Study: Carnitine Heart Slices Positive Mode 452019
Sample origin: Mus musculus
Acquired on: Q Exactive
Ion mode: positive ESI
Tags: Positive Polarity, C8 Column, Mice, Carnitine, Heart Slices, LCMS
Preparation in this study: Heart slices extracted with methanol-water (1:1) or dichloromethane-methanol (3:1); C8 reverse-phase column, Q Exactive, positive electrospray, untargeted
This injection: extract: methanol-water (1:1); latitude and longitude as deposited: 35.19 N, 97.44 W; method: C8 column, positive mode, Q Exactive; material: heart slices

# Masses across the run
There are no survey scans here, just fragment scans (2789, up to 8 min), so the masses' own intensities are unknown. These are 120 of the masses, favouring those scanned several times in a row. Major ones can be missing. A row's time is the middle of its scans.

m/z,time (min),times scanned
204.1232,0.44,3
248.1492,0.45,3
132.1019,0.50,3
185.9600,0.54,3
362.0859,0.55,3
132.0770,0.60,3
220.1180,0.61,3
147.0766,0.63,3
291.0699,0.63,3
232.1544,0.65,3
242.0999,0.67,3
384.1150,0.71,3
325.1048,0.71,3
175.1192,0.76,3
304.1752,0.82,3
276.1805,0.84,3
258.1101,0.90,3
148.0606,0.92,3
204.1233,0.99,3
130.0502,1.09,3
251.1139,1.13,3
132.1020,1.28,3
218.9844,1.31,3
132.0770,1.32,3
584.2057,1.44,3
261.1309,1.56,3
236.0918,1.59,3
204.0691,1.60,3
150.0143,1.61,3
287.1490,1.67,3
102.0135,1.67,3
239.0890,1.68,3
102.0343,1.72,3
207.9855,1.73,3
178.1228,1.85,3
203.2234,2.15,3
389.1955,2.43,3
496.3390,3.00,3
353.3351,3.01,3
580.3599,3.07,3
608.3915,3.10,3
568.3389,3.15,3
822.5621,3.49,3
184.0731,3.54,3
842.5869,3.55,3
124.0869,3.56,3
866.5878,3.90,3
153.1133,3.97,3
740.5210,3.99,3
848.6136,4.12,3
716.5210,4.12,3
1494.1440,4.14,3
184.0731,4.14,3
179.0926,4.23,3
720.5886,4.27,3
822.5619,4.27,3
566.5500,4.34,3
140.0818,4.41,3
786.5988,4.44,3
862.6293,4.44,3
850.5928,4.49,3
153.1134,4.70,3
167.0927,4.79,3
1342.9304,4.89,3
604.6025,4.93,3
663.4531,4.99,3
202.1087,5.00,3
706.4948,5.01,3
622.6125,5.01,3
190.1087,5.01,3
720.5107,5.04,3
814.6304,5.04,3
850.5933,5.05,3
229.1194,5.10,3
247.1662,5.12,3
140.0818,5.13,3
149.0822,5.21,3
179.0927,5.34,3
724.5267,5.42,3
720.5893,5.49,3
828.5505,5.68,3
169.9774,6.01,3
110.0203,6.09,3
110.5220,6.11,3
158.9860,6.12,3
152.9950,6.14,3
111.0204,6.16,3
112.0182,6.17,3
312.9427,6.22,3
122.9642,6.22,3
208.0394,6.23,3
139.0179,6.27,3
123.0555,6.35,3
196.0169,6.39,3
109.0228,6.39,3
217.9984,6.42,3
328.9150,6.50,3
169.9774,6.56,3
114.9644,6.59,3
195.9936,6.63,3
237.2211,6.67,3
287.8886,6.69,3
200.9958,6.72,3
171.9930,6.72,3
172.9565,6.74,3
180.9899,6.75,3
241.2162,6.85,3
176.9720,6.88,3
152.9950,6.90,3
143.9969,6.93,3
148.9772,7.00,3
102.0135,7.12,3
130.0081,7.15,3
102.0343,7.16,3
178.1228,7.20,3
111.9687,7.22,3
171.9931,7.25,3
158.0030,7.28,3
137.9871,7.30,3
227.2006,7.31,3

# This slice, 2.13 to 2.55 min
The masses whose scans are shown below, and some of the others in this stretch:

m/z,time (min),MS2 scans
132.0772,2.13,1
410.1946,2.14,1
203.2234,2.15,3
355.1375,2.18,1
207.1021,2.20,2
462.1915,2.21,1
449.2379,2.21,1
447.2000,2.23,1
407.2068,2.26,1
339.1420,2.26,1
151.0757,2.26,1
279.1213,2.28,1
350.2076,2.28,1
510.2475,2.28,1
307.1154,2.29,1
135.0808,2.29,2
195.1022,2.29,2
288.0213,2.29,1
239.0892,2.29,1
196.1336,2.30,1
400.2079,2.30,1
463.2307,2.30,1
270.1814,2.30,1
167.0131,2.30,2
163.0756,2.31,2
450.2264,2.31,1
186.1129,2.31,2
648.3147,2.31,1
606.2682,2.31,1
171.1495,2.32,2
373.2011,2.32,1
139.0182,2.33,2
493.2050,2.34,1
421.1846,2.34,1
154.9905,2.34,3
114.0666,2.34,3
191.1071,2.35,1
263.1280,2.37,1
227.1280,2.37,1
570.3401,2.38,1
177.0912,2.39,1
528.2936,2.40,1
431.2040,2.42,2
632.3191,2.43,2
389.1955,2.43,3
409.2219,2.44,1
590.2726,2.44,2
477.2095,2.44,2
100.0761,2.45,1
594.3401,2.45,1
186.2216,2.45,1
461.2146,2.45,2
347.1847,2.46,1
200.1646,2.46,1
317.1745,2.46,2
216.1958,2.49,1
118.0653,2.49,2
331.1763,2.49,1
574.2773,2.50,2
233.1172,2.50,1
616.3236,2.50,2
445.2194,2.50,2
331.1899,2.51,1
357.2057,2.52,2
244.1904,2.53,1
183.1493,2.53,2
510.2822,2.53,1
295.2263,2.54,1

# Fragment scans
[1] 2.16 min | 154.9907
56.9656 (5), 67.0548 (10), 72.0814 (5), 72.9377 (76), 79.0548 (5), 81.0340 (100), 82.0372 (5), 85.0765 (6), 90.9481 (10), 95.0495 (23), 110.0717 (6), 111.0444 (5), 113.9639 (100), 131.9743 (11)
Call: Likely iron adduct ion: FeC4H7N2O+. A better scan would help confirm this. Confidence 0.92.

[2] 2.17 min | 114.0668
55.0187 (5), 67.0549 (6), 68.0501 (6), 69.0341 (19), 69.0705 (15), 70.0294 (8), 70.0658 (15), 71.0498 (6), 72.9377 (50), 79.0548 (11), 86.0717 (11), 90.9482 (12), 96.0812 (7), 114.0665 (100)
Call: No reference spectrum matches. No confident formula. Losses from the precursor: CO to 86.0717. By mass alone: 71.0498 C4H7O+, 70.0658 C4H8N+, 70.0294 C3H4NO+, 69.0705 C5H9+, 69.0341 C4H5O+, 68.0501 C4H6N+, 67.0549 C5H7+, 55.0187 C3H3O+. Often a marker: 70.0658 (proline immonium); isomers are possible.

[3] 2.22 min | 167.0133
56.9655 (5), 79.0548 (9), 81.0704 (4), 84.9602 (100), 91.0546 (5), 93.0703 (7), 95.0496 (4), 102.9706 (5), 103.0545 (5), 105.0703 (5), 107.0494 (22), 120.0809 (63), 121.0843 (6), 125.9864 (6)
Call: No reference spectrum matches. No confident formula.

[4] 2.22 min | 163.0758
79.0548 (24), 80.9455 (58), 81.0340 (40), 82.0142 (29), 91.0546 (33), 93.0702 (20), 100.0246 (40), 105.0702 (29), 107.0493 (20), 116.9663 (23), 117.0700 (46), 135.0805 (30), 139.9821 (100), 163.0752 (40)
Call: Ion formula C10H11O2+; adduct and structure open. Confidence 1.00.
Peak formulas, by exact mass: 79.0548 = C6H7+ (C4H4O2 lost) | 81.0340 = C5H5O+ (C5H6O lost) | 91.0546 = C7H7+ (C3H4O2 lost) | 93.0702 = C7H9+ (C3H2O2 lost) | 105.0702 = C8H9+ (C2H2O2 lost) | 107.0493 = C7H7O+ (C3H4O lost) | 117.0700 = C9H9+ (CH2O2 lost) | 135.0805 = C9H11O+ (CO lost) | 163.0752 = C10H11O2+ (precursor)

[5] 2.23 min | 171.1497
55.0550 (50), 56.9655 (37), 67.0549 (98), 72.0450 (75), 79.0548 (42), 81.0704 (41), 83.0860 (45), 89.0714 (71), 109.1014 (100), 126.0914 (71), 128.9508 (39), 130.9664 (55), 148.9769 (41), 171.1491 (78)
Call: C9H19N2O+; most likely C9H18N2O as [M+H]+. No structure assigned. A better scan would help confirm this. Confidence 0.82.
Candidates for C9H18N2O [M+H]+, with the chance of each: 3-Cyclohexyl-1,1-dimethylurea, CN(C)C(=O)NC1CCCCC1 (12%) | something else (88%)
Peak formulas, by exact mass: 55.0550 = C4H7+ | 67.0549 = C5H7+ | 72.0450 = C3H6NO+ (C6H13N lost) | 79.0548 = C6H7+ | 81.0704 = C6H9+ (C3H10N2O lost) | 83.0860 = C6H11+ (C3H8N2O lost) | 89.0714 = C3H9N2O+ (C6H10 lost) | 109.1014 = C8H13+ (CH6N2O lost) | 126.0914 = C7H12NO+ (C2H7N lost) | 171.1491 = C9H19N2O+ (precursor)

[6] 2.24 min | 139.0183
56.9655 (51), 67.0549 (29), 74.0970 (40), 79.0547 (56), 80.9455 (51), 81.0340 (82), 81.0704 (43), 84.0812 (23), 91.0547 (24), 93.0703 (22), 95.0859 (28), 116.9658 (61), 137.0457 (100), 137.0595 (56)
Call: Reads as inorganic or metal-containing ion. A better scan would help confirm this. Confidence 0.78.

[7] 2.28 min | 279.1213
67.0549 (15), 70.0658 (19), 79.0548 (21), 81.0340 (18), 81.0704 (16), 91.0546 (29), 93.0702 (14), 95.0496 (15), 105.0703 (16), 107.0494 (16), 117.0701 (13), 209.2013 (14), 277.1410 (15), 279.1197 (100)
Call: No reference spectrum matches. Tentative formulas, best first: C14H16N4NaO+ 0.09. Losses from the precursor: C6H10O5 to 117.0701. By mass alone: 117.0701 C9H9+, 107.0494 C7H7O+, 105.0703 C8H9+, 95.0496 C6H7O+, 93.0702 C7H9+, 91.0546 C7H7+, 81.0704 C6H9+, 81.0340 C5H5O+, 79.0548 C6H7+, 70.0658 C4H8N+, 67.0549 C5H7+. Often a marker: 91.0546 (benzyl or tropylium), 70.0658 (proline immonium); isomers are possible.

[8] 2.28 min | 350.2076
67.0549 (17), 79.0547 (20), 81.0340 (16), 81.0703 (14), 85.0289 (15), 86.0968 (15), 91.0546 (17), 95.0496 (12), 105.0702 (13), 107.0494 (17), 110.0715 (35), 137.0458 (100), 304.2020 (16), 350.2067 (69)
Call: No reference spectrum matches. No confident formula. By mass alone: 110.0715 C5H8N3+, 107.0494 C7H7O+, 105.0702 C8H9+, 95.0496 C6H7O+, 91.0546 C7H7+, 86.0968 C5H12N+, 85.0289 C4H5O2+, 81.0703 C6H9+, 81.0340 C5H5O+, 79.0547 C6H7+, 67.0549 C5H7+. Often a marker: 110.0715 (histidine immonium), 91.0546 (benzyl or tropylium); isomers are possible.

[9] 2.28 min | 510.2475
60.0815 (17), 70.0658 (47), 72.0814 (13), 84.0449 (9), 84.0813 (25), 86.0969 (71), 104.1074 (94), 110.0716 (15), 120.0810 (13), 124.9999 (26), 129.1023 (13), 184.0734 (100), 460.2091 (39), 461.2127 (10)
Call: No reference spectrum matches. No confident formula. By mass alone: 120.0810 C8H10N+, 110.0716 C5H8N3+, 104.1074 C5H14NO+, 86.0969 C5H12N+, 84.0813 C5H10N+, 84.0449 C4H6NO+, 72.0814 C4H10N+, 70.0658 C4H8N+, 60.0815 C3H10N+. Often a marker: 104.1074 (choline), 84.0813 (lysine or pipecolate immonium), 70.0658 (proline immonium); isomers are possible.

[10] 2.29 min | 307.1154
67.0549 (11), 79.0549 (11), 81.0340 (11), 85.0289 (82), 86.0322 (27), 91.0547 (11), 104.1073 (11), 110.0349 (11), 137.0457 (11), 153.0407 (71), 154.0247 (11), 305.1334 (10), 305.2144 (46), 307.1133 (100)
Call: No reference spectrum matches. No confident formula. By mass alone: 110.0349 C4H4N3O+, 104.1073 C5H14NO+, 91.0547 C7H7+, 85.0289 C4H5O2+, 81.0340 C5H5O+, 79.0549 C6H7+, 67.0549 C5H7+.

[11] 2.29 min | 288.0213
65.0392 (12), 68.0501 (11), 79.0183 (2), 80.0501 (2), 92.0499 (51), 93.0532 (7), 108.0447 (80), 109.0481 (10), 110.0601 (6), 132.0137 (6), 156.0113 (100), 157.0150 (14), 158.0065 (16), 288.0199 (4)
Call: Tentatively Cc1onc(NS(=O)(=O)c2ccc(N)cc2)c1Cl (C10H10ClN3O3S, [M+H]+). A better scan would help confirm this. Confidence 0.51.
Candidates for C10H10ClN3O3S [M+H]+, with the chance of each: Cc1onc(NS(=O)(=O)c2ccc(N)cc2)c1Cl (51%) | something else (49%)
Peak formulas, by exact mass: 65.0392 = C5H5+ | 68.0501 = C4H6N+ | 92.0499 = C6H6N+ | 108.0447 = C6H6NO+ | 110.0601 = C6H8NO+ | 156.0113 = C6H6NO2S+ | 288.0199 = C10H11ClN3O3S+ (precursor)

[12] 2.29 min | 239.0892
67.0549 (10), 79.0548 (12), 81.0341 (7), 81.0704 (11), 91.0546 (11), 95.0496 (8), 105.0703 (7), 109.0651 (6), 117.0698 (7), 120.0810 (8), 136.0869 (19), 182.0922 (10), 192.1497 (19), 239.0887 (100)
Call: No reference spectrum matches. No confident formula. By mass alone: 136.0869 C7H10N3+, 120.0810 C8H10N+, 109.0651 C7H9O+, 95.0496 C6H7O+, 81.0704 C6H9+, 81.0341 C5H5O+, 79.0548 C6H7+, 67.0549 C5H7+. Often a marker: 120.0810 (phenylalanine immonium); isomers are possible.

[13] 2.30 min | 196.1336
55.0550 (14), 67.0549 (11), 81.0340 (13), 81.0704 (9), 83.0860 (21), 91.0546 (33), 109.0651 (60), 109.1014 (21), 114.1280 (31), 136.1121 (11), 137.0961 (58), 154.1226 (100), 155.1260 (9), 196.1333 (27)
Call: Ion formula C11H18NO2+; adduct and structure open. Confidence 1.00.
Peak formulas, by exact mass: 55.0550 = C4H7+ | 67.0549 = C5H7+ | 81.0340 = C5H5O+ | 81.0704 = C6H9+ | 83.0860 = C6H11+ | 91.0546 = C7H7+ | 109.0651 = C7H9O+ (C4H9NO lost) | 109.1014 = C8H13+ (C3H5NO2 lost) | 114.1280 = C7H16N+ (C4H2O2 lost) | 136.1121 = C9H14N+ (C2H4O2 lost) | 137.0961 = C9H13O+ (C2H5NO lost) | 154.1226 = C9H16NO+ (C2H2O lost) | 196.1333 = C11H18NO2+ (precursor)

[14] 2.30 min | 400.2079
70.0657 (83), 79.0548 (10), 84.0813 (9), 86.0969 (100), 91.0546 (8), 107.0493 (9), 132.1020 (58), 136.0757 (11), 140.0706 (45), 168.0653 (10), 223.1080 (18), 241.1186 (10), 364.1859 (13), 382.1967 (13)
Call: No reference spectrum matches. Tentative formulas, best first: C18H30N3O7+ 0.48. By mass alone: 91.0546 C7H7+, 86.0969 C5H12N+, 84.0813 C5H10N+, 79.0548 C6H7+, 70.0657 C4H8N+. Often a marker: 70.0657 (proline immonium); isomers are possible.

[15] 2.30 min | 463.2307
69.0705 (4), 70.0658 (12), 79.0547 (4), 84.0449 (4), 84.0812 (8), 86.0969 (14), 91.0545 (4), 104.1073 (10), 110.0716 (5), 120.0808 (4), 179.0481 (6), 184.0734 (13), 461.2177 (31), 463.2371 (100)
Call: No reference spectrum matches. No confident formula. By mass alone: 120.0808 C8H10N+, 110.0716 C5H8N3+, 104.1073 C5H14NO+, 91.0545 C7H7+, 86.0969 C5H12N+, 84.0812 C5H10N+, 84.0449 C4H6NO+, 79.0547 C6H7+, 70.0658 C4H8N+, 69.0705 C5H9+. Often a marker: 110.0716 (histidine immonium), 104.1073 (choline), 84.0812 (lysine or pipecolate immonium); isomers are possible.

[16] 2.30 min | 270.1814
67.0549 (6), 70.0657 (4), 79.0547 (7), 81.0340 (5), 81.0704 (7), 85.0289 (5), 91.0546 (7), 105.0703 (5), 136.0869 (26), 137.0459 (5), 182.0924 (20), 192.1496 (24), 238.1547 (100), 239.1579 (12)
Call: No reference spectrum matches. Tentative formulas, best first: C13H24N3O3+ 0.21. By mass alone: 136.0869 C7H10N3+, 105.0703 C8H9+, 91.0546 C7H7+, 85.0289 C4H5O2+, 81.0704 C6H9+, 81.0340 C5H5O+, 79.0547 C6H7+, 67.0549 C5H7+.

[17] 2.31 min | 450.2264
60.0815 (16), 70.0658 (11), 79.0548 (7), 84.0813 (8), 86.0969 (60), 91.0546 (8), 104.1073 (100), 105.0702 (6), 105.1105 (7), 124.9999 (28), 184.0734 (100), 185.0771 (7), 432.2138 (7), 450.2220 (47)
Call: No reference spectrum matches. No confident formula. By mass alone: 105.0702 C8H9+, 104.1073 C5H14NO+, 91.0546 C7H7+, 86.0969 C5H12N+, 84.0813 C5H10N+, 79.0548 C6H7+, 70.0658 C4H8N+, 60.0815 C3H10N+. Often a marker: 104.1073 (choline); isomers are possible.

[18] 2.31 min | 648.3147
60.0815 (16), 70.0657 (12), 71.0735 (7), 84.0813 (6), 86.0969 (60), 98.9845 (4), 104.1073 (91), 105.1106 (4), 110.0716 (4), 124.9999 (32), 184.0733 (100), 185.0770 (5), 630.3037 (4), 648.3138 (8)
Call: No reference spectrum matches. No confident formula. By mass alone: 104.1073 C5H14NO+, 86.0969 C5H12N+, 84.0813 C5H10N+, 70.0657 C4H8N+, 60.0815 C3H10N+. Often a marker: 104.1073 (choline); isomers are possible.

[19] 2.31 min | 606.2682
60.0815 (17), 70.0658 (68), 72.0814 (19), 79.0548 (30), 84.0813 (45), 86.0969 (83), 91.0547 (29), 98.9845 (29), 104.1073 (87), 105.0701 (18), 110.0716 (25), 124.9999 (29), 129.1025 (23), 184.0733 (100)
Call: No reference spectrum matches. No confident formula. By mass alone: 110.0716 C5H8N3+, 105.0701 C8H9+, 104.1073 C5H14NO+, 91.0547 C7H7+, 86.0969 C5H12N+, 84.0813 C5H10N+, 79.0548 C6H7+, 72.0814 C4H10N+, 70.0658 C4H8N+, 60.0815 C3H10N+. Often a marker: 110.0716 (histidine immonium), 104.1073 (choline), 91.0547 (benzyl or tropylium); isomers are possible.

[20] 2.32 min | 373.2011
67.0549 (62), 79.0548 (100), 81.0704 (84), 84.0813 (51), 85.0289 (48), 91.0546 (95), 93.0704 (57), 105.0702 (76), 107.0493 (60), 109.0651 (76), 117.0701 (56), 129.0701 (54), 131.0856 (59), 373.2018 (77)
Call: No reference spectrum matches. Tentative formulas, best first: C23H25N4O+ 0.09. By mass alone: 131.0856 C10H11+, 129.0701 C10H9+, 117.0701 C9H9+, 109.0651 C7H9O+, 105.0702 C8H9+, 93.0704 C7H9+, 91.0546 C7H7+, 85.0289 C4H5O2+, 84.0813 C5H10N+, 81.0704 C6H9+, 79.0548 C6H7+, 67.0549 C5H7+. Often a marker: 91.0546 (benzyl or tropylium), 84.0813 (lysine or pipecolate immonium); isomers are possible.

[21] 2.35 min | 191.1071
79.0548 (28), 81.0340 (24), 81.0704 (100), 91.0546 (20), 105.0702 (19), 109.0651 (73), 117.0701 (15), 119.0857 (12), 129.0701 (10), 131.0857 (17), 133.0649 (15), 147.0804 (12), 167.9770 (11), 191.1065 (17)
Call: Ion formula C12H15O2+; adduct and structure open. Confidence 0.99.
Peak formulas, by exact mass: 79.0548 = C6H7+ | 81.0340 = C5H5O+ | 81.0704 = C6H9+ | 91.0546 = C7H7+ | 105.0702 = C8H9+ (C4H6O2 lost) | 109.0651 = C7H9O+ (C5H6O lost) | 117.0701 = C9H9+ (C3H6O2 lost) | 119.0857 = C9H11+ (C3H4O2 lost) | 129.0701 = C10H9+ (C2H6O2 lost) | 131.0857 = C10H11+ (C2H4O2 lost) | 133.0649 = C9H9O+ (C3H6O lost) | 147.0804 = C10H11O+ (C2H4O lost) | 191.1065 = C12H15O2+ (precursor)

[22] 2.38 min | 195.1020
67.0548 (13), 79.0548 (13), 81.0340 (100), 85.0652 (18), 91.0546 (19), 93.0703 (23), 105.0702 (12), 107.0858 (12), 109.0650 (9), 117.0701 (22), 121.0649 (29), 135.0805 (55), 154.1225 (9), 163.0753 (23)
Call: Ion formula C11H15O3+; adduct and structure open. Confidence 0.92.
Peak formulas, by exact mass: 67.0548 = C5H7+ | 79.0548 = C6H7+ | 81.0340 = C5H5O+ | 85.0652 = C5H9O+ | 91.0546 = C7H7+ | 93.0703 = C7H9+ | 105.0702 = C8H9+ (C3H6O3 lost) | 107.0858 = C8H11+ (C3H4O3 lost) | 109.0650 = C7H9O+ (C4H6O2 lost) | 117.0701 = C9H9+ (C2H6O3 lost) | 121.0649 = C8H9O+ (C3H6O2 lost) | 135.0805 = C9H11O+ (C2H4O2 lost) | 163.0753 = C10H11O2+ (CH4O lost)

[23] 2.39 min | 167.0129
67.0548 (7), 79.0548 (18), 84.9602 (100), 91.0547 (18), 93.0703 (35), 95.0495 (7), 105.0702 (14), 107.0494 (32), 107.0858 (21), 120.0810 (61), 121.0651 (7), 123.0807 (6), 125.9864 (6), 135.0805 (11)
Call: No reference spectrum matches. No confident formula.

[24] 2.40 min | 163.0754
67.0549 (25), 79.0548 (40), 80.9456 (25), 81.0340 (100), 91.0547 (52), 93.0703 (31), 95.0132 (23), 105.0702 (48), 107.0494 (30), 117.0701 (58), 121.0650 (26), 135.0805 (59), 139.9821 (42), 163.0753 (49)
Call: Ion formula C10H11O2+; adduct and structure open. Confidence 1.00.
Peak formulas, by exact mass: 67.0549 = C5H7+ (C5H4O2 lost) | 79.0548 = C6H7+ (C4H4O2 lost) | 81.0340 = C5H5O+ (C5H6O lost) | 91.0547 = C7H7+ (C3H4O2 lost) | 93.0703 = C7H9+ (C3H2O2 lost) | 95.0132 = C5H3O2+ (C5H8 lost) | 105.0702 = C8H9+ (C2H2O2 lost) | 107.0494 = C7H7O+ (C3H4O lost) | 117.0701 = C9H9+ (CH2O2 lost) | 121.0650 = C8H9O+ (C2H2O lost) | 135.0805 = C9H11O+ (CO lost) | 163.0753 = C10H11O2+ (precursor)

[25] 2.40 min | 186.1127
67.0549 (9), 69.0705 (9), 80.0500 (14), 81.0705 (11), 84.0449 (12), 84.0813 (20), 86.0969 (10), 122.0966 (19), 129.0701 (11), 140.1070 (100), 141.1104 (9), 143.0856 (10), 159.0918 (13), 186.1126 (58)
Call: Ion formula C9H16NO3+; adduct and structure open. Confidence 1.00.
Peak formulas, by exact mass: 67.0549 = C5H7+ | 69.0705 = C5H9+ | 80.0500 = C5H6N+ | 81.0705 = C6H9+ | 84.0449 = C4H6NO+ | 84.0813 = C5H10N+ | 86.0969 = C5H12N+ | 122.0966 = C8H12N+ (CH2O2 + H2O lost) | 140.1070 = C8H14NO+ (CH2O2 lost) | 186.1126 = C9H16NO3+ (precursor)

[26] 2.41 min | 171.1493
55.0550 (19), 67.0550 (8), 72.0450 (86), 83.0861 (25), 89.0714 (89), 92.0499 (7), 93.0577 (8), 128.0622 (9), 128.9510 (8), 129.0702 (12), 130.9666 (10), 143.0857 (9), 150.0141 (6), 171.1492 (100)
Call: C9H19N2O+; most likely C9H18N2O as [M+H]+. No structure assigned. A better scan would help confirm this. Confidence 0.87.
Peak formulas, by exact mass: 55.0550 = C4H7+ | 67.0550 = C5H7+ | 72.0450 = C3H6NO+ (C6H13N lost) | 83.0861 = C6H11+ (C3H8N2O lost) | 89.0714 = C3H9N2O+ (C6H10 lost) | 92.0499 = C6H6N+ | 171.1492 = C9H19N2O+ (precursor)

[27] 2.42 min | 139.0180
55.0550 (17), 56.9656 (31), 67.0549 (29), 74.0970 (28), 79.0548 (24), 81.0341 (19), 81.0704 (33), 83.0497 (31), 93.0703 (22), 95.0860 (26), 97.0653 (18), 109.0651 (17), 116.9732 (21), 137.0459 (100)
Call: Reads as inorganic or metal-containing ion. A better scan would help confirm this. Confidence 0.78.

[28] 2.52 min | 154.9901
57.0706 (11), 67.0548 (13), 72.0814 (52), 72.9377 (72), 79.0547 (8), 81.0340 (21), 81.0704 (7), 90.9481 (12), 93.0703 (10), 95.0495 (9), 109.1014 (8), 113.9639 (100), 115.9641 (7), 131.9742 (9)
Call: Likely iron adduct ion: FeC4H7N2O+. Confidence 0.94.

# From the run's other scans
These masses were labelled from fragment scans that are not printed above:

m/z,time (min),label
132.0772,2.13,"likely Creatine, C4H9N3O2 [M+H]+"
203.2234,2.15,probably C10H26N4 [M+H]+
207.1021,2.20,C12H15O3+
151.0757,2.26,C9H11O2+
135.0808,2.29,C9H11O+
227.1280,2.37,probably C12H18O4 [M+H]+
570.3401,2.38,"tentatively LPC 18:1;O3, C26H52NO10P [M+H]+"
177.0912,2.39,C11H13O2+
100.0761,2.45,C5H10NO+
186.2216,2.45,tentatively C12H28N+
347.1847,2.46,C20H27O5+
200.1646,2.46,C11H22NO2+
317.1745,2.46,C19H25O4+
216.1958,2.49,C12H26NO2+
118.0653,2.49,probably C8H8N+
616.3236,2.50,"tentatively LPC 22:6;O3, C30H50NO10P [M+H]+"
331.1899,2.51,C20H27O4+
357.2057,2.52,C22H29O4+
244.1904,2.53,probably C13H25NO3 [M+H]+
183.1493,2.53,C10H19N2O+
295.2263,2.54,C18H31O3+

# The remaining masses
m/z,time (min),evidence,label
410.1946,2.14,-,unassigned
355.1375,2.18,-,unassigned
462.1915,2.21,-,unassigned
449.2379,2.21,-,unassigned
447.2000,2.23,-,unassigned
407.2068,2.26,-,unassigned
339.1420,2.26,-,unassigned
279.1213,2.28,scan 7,unassigned
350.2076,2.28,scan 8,unassigned
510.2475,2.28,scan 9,unassigned
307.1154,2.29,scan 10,unassigned
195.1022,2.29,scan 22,C11H15O3+
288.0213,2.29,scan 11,"tentatively Cc1onc(NS(=O)(=O)c2ccc(N)cc2)c1Cl, C10H10ClN3O3S [M+H]+, often an added standard"
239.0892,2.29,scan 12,unassigned
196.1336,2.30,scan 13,C11H18NO2+
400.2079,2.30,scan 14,unassigned
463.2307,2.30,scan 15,unassigned
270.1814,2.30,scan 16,unassigned
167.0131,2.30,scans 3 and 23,unassigned
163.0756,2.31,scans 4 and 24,C10H11O2+
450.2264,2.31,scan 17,unassigned
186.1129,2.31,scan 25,C9H16NO3+
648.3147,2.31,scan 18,unassigned
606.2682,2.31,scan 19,unassigned
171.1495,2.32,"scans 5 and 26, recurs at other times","probably C9H18N2O [M+H]+ (perhaps background, or a peak's tail)"
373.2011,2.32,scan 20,unassigned
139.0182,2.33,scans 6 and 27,probably an inorganic or metal-containing ion
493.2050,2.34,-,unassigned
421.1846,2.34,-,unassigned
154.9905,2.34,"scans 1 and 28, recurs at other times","probably an iron adduct ion (perhaps background, or a peak's tail)"
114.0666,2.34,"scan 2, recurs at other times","unassigned (perhaps background, or a peak's tail)"
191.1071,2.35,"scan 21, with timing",probably [M+H-2H2O]+ of the molecule that gives 227.1280 (C12H18O4)
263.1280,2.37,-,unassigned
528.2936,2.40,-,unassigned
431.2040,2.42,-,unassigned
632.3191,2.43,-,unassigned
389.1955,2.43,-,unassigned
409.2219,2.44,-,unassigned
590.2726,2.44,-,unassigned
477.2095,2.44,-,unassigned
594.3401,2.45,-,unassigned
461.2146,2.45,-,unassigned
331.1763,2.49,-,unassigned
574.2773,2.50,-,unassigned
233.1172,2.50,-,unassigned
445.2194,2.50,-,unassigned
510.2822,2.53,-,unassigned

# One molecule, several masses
- At 2.37 min, 2 masses probably come from one molecule, C12H18O4: 227.1280 [M+H]+ and 191.1071 [M+H-2H2O]+.